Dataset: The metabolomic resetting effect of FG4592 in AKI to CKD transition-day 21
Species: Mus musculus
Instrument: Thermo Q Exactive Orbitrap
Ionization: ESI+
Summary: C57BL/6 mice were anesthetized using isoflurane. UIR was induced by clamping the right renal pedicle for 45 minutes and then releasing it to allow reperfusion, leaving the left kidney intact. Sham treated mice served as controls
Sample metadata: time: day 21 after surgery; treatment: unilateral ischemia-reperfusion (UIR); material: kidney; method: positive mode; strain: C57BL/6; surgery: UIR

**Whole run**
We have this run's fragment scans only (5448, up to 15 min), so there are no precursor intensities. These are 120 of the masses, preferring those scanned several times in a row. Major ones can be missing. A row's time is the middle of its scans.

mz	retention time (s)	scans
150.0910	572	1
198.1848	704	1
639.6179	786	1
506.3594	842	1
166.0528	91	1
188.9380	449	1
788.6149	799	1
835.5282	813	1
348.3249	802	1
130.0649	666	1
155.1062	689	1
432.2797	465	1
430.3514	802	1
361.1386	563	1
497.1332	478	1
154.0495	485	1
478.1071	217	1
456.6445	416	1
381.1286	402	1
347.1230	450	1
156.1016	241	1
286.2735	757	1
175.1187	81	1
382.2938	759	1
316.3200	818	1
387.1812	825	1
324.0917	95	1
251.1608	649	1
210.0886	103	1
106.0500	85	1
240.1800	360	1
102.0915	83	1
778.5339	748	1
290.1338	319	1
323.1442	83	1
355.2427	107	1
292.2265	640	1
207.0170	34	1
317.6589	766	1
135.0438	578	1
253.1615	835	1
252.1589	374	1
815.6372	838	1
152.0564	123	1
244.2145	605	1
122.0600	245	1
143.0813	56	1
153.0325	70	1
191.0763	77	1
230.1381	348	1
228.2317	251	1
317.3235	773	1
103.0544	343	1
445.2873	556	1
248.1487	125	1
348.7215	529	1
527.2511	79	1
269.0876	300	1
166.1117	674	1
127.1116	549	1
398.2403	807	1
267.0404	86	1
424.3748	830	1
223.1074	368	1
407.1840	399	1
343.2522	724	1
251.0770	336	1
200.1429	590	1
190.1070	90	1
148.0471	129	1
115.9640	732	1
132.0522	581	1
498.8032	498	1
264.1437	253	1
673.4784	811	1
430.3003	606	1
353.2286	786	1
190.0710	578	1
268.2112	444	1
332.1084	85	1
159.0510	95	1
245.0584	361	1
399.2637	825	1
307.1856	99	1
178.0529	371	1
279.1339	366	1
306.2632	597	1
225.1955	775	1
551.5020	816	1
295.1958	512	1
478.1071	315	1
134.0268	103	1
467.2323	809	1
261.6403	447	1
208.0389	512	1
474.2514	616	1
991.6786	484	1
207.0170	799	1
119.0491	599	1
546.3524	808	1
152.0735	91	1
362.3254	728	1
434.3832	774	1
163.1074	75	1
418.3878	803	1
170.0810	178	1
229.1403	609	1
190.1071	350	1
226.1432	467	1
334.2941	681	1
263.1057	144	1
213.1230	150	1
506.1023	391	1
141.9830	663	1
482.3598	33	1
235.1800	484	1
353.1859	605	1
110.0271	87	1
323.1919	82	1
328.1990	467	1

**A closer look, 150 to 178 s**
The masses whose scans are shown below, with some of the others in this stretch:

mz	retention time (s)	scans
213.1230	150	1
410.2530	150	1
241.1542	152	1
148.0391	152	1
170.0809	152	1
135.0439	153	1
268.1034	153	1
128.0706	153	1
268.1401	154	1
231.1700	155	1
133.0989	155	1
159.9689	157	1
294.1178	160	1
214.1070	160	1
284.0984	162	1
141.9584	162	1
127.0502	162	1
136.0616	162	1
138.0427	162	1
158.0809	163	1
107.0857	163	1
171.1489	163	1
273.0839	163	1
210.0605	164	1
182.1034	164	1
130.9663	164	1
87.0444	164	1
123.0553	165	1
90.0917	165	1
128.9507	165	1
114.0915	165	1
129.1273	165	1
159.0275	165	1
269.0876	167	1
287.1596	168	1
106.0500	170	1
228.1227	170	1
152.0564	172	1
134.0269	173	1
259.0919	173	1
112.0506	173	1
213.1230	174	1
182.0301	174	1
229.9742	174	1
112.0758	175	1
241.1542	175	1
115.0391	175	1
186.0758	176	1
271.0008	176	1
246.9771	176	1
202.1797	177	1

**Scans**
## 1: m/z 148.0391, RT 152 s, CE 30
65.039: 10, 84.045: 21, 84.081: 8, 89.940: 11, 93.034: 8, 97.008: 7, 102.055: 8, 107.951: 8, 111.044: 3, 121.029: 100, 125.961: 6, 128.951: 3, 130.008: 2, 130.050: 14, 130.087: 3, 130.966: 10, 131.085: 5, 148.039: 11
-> The ion is C8H6NO2+.
Annotated peaks:
- 65.039 = C5H5+ loss of C3HNO2
- 93.034 = C6H5O+ loss of C2HNO
- 121.029 = C7H5O2+ loss of HCN
- 148.039 = C8H6NO2+ precursor

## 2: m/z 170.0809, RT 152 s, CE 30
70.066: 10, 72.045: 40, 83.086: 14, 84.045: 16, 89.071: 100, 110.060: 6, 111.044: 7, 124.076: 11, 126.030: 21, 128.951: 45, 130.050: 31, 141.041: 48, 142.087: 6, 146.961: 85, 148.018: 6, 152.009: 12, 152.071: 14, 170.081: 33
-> Best ion formula, uncertain: C8H12NO3+. Another ion of the same compound would help confirm this. The spectrum may be mixed.

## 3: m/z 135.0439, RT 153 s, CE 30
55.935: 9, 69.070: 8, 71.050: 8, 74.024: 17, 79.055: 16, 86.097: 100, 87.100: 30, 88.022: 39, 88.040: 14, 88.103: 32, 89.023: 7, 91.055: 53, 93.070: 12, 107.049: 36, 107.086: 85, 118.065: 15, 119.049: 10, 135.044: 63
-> Neutral losses: CO to 107.049, CO2 to 91.055. By mass alone: 107.049 C7H7O+, 91.055 C7H7+, 79.055 C6H7+, 69.070 C5H9+. Often a marker: 91.055 (benzyl or tropylium); isomers are possible. No confident formula. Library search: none. The spectrum may be mixed.

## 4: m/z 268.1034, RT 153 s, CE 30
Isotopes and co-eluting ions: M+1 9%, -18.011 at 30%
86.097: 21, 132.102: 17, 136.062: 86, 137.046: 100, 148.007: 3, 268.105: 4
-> C10H14N5O4+; most likely C10H13N5O4 as [M+H]+. No structure assigned. Likely class: Purine nucleosides.
Annotated peaks:
- 136.062 = C5H6N5+
- 137.046 = C5H5N4O+
- 268.105 = C10H14N5O4+ precursor

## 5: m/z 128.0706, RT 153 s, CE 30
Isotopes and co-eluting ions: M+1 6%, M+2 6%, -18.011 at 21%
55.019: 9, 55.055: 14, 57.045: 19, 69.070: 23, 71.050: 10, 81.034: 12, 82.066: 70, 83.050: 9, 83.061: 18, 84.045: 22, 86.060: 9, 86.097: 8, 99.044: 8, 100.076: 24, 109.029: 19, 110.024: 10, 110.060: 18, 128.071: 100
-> Best ion formula, uncertain: C6H10NO2+.
Annotated peaks:
- 55.019 = C3H3O+ loss of C3H7NO
- 55.055 = C4H7+ loss of C2H3NO2
- 69.070 = C5H9+ loss of CHNO2
- 71.050 = C4H7O+ loss of C2H3NO
- 81.034 = C5H5O+ loss of CH5NO
- 82.066 = C5H8N+ loss of CH2O2
- 83.050 = C5H7O+ loss of CH3NO
- 84.045 = C4H6NO+ loss of C2H4O
- 86.060 = C4H8NO+ loss of C2H2O
- 99.044 = C5H7O2+ loss of CH3N
- 100.076 = C5H10NO+ loss of CO
- 110.060 = C6H8NO+ loss of H2O
- 128.071 = C6H10NO2+ precursor

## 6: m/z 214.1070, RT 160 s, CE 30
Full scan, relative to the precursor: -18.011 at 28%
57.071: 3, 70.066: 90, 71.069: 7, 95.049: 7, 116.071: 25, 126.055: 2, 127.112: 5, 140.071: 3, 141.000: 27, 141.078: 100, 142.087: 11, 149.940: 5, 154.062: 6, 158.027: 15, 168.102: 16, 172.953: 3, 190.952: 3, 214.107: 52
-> C10H16NO4+; most likely C10H15NO4 as [M+H]+. No structure assigned.
Annotated peaks:
- 70.066 = C4H8N+
- 95.049 = C6H7O+
- 116.071 = C5H10NO2+ loss of C5H6O2
- 127.112 = C8H15O+ loss of C2HNO3
- 142.087 = C7H12NO2+ loss of C3H4O2
- 168.102 = C9H14NO2+ loss of CH2O2
- 214.107 = C10H16NO4+ precursor

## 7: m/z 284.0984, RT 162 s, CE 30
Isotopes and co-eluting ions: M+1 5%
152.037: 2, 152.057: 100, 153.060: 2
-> Tentatively Guanosine, Nc1nc2c(ncn2C2OC(CO)C(O)C2O)c(=O)[nH]1 or a related isomer (C10H13N5O5, [M+H]+).
Annotated peaks:
- 152.057 = C5H6N5O+
Ranked candidates for C10H13N5O5 [M+H]+:
- 16% Guanosine, Nc1nc2c(ncn2C2OC(CO)C(O)C2O)c(=O)[nH]1
- 84% other

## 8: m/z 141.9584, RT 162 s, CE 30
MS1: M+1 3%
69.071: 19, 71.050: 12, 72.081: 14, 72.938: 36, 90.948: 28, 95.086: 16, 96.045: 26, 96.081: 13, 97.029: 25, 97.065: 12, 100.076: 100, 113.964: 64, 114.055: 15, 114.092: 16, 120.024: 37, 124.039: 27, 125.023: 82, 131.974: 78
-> Neutral losses: CO to 113.964. No confident formula. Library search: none.

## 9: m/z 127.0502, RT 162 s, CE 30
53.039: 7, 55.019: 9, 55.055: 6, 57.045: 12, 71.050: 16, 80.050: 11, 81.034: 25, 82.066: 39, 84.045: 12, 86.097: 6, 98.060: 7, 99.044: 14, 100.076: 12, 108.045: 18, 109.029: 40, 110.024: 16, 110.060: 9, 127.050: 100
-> C5H7N2O2+; most likely C5H6N2O2 as [M+H]+. No structure assigned. The spectrum may be mixed.

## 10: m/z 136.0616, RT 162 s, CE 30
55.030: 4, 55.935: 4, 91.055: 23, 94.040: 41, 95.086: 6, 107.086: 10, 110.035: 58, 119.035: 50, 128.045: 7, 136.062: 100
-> The ion is C5H6N5+. A better scan would help confirm this. The spectrum may be mixed.

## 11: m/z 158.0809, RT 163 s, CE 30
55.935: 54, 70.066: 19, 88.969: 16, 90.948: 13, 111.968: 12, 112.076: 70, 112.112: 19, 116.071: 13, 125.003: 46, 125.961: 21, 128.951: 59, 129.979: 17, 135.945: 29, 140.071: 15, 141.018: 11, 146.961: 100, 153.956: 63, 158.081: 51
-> The ion is C7H12NO3+. Much of the strong signal is not assigned to this ion. The spectrum may be mixed.

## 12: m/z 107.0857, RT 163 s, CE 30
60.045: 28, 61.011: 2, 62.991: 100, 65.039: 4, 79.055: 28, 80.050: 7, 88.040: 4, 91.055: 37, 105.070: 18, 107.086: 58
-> The ion is C8H11+. The spectrum may be mixed.

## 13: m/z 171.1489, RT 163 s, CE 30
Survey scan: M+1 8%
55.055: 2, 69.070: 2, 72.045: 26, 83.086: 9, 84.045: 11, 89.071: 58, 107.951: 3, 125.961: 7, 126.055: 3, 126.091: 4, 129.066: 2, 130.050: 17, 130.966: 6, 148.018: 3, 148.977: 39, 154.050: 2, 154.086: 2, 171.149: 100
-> Best ion formula, uncertain: C9H19N2O+.
Annotated peaks:
- 72.045 = C3H6NO+ loss of C6H13N
- 83.086 = C6H11+ loss of C3H8N2O
- 84.045 = C4H6NO+ loss of C5H13N
- 89.071 = C3H9N2O+ loss of C6H10
- 126.091 = C7H12NO+ loss of C2H7N
- 171.149 = C9H19N2O+ precursor
Ranked candidates for C9H18N2O [M+H]+:
- 40% 3-Cyclohexyl-1,1-dimethylurea, CN(C)C(=O)NC1CCCCC1
- 60% other

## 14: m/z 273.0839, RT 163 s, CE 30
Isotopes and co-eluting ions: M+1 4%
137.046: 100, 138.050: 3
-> Tentatively Hypoxanthine, Oc1ncnc2nc[nH]c12 (C5H4N4O, [2M+H]+). Another ion of the same compound would help confirm this.
Annotated peaks:
- 137.046 = C5H5N4O+

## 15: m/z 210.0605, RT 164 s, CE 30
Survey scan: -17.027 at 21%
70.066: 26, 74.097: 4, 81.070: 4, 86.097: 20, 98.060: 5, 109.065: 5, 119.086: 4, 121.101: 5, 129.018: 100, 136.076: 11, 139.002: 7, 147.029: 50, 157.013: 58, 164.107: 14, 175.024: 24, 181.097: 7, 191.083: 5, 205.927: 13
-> The ion is C6H12NO7+.
Annotated peaks:
- 129.018 = C5H5O4+
- 147.029 = C5H7O5+ loss of CH5NO2
- 157.013 = C6H5O5+ loss of 2 H2O + NH3
- 175.024 = C6H7O6+ loss of H2O + NH3

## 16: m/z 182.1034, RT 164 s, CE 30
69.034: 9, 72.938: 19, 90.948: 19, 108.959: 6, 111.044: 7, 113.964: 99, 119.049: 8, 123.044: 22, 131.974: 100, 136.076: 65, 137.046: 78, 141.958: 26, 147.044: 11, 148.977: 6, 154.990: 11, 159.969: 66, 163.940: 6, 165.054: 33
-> Neutral losses: C2H7N to 137.046. By mass alone: 137.046 C5H5N4O+, 136.076 C8H10NO+, 123.044 C7H7O2+, 111.044 C6H7O2+. Often a marker: 136.076 (tyrosine immonium); isomers are possible. No confident formula. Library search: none. The spectrum may be mixed.

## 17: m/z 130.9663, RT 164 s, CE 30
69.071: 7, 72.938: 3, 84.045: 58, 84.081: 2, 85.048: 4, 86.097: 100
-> No confident formula. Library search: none. The spectrum may be mixed.

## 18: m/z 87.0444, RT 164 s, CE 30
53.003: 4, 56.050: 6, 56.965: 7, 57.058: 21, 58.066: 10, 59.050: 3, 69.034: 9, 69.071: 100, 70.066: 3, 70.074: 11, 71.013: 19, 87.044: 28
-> By mass alone: 71.013 C3H3O2+, 69.034 C4H5O+. No confident formula. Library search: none. The spectrum may be mixed.

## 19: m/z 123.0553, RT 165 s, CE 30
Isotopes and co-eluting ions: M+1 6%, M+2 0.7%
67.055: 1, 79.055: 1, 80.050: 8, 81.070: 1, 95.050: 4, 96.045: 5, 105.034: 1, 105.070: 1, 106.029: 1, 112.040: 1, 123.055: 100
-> The ion is C6H7N2O+.
Annotated peaks:
- 67.055 = C5H7+ loss of CN2O
- 80.050 = C5H6N+ loss of HNCO
- 96.045 = C5H6NO+ loss of HCN
- 106.029 = C6H4NO+ loss of NH3
- 123.055 = C6H7N2O+ precursor

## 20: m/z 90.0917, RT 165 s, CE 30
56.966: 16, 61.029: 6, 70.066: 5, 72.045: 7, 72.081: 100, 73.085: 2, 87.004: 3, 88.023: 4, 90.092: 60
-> Neutral losses: H2O to 72.081. By mass alone: 72.081 C4H10N+. No confident formula. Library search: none. The spectrum may be mixed.

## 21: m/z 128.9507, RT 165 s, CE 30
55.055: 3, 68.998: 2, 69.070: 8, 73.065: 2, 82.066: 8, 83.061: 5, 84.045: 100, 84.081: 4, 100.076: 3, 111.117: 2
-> No confident formula. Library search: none. The spectrum may be mixed.

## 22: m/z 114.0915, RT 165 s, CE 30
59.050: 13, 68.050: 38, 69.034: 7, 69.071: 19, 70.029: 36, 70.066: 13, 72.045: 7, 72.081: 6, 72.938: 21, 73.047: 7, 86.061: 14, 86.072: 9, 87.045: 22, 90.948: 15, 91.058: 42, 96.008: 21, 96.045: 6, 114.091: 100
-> C6H12NO+; most likely C6H11NO as [M+H]+. No structure assigned. The spectrum may be mixed.
Annotated peaks:
- 59.050 = C3H7O+ loss of C3H5N
- 68.050 = C4H6N+ loss of C2H6O
- 69.034 = C4H5O+ loss of C2H7N
- 69.071 = C5H9+ loss of CH3NO
- 70.029 = C3H4NO+ loss of C3H8
- 70.066 = C4H8N+ loss of C2H4O
- 72.045 = C3H6NO+ loss of C3H6
- 72.081 = C4H10N+ loss of C2H2O
- 86.061 = C4H8NO+ loss of C2H4
- 114.091 = C6H12NO+ precursor
Ranked candidates for C6H11NO [M+H]+:
- 36% Caprolactam, OC1=NCCCCC1
- 4% 2-hydroxyhexanenitrile, CCCCC(O)C#N
- 60% other

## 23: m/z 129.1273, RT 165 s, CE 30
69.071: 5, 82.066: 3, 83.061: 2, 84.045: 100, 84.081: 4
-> Best ion formula, uncertain: C8H17O+. Another ion of the same compound would help confirm this. Much of the strong signal is not assigned to this ion. The spectrum may be mixed.

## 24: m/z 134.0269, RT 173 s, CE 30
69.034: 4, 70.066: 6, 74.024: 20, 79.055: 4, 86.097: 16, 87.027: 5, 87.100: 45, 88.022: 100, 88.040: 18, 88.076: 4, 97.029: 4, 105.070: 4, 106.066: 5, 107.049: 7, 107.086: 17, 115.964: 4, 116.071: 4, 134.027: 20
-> C4H8NO2S+; most likely C4H7NO2S as [M+H]+. No structure assigned.
Annotated peaks:
- 69.034 = C4H5O+ loss of H3NOS
- 70.066 = C4H8N+ loss of O2S
- 74.024 = C2H4NO2+ loss of C2H4S
- 88.022 = C3H6NS+ loss of CH2O2
- 88.040 = C3H6NO2+ loss of CH2S
- 134.027 = C4H8NO2S+ precursor
Ranked candidates for C4H7NO2S [M+H]+:
- 24% Thiazolidine-4-carboxylic acid, O=C(O)C1CSCN1
- 5% 2-amino-4-sulfanylidenebutanoic acid, NC(CC=S)C(=O)O
- 3% 3,4-dihydro-2H-1,3-thiazole-1-carboxylic acid, O=C(O)S1=CCNC1
- 68% other

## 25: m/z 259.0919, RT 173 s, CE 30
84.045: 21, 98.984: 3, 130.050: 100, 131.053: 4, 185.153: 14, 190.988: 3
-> The ion is C10H15N2O6+. Likely class: Carboxylic acids and derivatives.
Annotated peaks:
- 84.045 = C4H6NO+
- 130.050 = C5H8NO3+

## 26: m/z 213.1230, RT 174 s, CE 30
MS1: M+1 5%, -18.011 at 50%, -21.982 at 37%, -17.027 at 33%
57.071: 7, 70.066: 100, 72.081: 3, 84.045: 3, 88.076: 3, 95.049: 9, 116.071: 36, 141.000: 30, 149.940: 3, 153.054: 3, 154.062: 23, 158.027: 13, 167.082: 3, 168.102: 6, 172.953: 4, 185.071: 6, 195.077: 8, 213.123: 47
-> C10H17N2O3+; most likely C10H16N2O3 as [M+H]+. No structure assigned.
Annotated peaks:
- 57.071 = C4H9+
- 70.066 = C4H8N+
- 95.049 = C6H7O+
- 116.071 = C5H10NO2+ loss of C5H7NO
- 154.062 = C8H10O3+•
- 168.102 = C9H14NO2+ loss of CH3NO
- 213.123 = C10H17N2O3+ precursor
Ranked candidates for C10H16N2O3 [M+H]+:
- 24% Pro-Pro, O=C(O)C1CCCN1C(=O)C1CCCN1
- 6% 1-(2-aminopent-4-enoyl)pyrrolidine-2-carboxylic acid, C=CCC(N)C(=O)N1CCCC1C(=O)O
- 70% other

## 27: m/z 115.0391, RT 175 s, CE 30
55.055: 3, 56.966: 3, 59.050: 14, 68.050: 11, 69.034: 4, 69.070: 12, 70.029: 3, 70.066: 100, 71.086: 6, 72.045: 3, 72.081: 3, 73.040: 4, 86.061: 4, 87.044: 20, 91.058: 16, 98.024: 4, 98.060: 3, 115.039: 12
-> By mass alone: 87.044 C4H7O2+. No confident formula. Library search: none. The spectrum may be mixed.

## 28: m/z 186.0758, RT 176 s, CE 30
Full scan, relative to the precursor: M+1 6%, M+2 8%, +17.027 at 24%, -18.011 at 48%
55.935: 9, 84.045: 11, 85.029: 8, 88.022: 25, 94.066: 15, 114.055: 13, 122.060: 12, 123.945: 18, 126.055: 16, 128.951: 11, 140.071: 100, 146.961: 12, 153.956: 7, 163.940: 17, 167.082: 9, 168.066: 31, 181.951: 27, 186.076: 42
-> The ion is C8H12NO4+.
Annotated peaks:
- 84.045 = C4H6NO+
- 85.029 = C4H5O2+
- 94.066 = C6H8N+ loss of C2H4O4
- 114.055 = C5H8NO2+ loss of C3H4O2
- 122.060 = C7H8NO+ loss of CH2O2 + H2O
- 126.055 = C6H8NO2+ loss of C2H4O2
- 140.071 = C7H10NO2+ loss of CH2O2
- 168.066 = C8H10NO3+ loss of H2O
- 186.076 = C8H12NO4+ precursor

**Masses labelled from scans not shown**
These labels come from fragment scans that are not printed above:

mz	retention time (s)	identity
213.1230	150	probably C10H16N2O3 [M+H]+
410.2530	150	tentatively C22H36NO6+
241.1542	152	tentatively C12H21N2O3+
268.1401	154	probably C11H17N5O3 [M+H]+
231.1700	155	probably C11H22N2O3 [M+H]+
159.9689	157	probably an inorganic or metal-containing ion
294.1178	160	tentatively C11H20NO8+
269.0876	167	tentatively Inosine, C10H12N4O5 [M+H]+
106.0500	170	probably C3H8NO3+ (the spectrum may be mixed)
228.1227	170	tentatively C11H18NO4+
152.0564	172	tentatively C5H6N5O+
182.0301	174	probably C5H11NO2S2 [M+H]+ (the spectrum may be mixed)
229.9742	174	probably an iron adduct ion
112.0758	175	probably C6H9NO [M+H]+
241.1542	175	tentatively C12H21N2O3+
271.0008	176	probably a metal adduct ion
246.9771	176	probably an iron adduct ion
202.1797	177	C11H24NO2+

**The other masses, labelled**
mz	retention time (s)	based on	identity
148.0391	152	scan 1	C8H6NO2+
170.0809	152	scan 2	tentatively C8H12NO3+ (the spectrum may be mixed)
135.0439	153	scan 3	no label
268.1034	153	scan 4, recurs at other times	probably C10H13N5O4 [M+H]+ (perhaps background, or a peak's tail)
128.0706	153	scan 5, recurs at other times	tentatively C6H10NO2+ (perhaps background, or a peak's tail)
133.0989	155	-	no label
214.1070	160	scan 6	probably C10H15NO4 [M+H]+
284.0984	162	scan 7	tentatively Guanosine or an isomer, C10H13N5O5 [M+H]+
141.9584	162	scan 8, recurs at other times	no label (perhaps background, or a peak's tail)
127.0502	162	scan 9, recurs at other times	probably C5H6N2O2 [M+H]+ (the spectrum may be mixed) (perhaps background, or a peak's tail)
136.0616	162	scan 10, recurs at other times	probably C5H6N5+ (the spectrum may be mixed) (perhaps background, or a peak's tail)
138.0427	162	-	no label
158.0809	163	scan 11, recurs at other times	probably C7H12NO3+ (the spectrum may be mixed) (perhaps background, or a peak's tail)
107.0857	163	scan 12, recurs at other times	probably C8H11+ (the spectrum may be mixed) (perhaps background, or a peak's tail)
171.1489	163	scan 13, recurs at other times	tentatively C9H19N2O+ (perhaps background, or a peak's tail)
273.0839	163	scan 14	tentatively Hypoxanthine, C5H4N4O [2M+H]+
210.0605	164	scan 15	C6H12NO7+
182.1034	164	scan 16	no label
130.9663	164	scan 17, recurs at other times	no label (perhaps background, or a peak's tail)
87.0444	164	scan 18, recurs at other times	no label (perhaps background, or a peak's tail)
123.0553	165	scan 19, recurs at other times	C6H7N2O+ (perhaps background, or a peak's tail)
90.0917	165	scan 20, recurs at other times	no label (perhaps background, or a peak's tail)
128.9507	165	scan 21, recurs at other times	no label (perhaps background, or a peak's tail)
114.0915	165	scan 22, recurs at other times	probably C6H11NO [M+H]+ (the spectrum may be mixed) (perhaps background, or a peak's tail)
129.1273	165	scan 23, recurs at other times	tentatively C8H17O+ (the spectrum may be mixed) (perhaps background, or a peak's tail)
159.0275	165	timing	probably [M+Na]+ of the molecule that gives 273.0839 (tentatively Hypoxanthine)
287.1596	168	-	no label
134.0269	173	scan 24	probably C4H7NO2S [M+H]+
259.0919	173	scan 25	C10H15N2O6+
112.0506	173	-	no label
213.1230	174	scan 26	probably C10H16N2O3 [M+H]+
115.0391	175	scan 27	no label
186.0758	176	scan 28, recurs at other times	C8H12NO4+ (perhaps background, or a peak's tail)

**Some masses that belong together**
- At 163 s, 2 masses probably come from one molecule, tentatively Hypoxanthine (C5H4N4O): 273.0839 [2M+H]+ and 159.0275 [M+Na]+.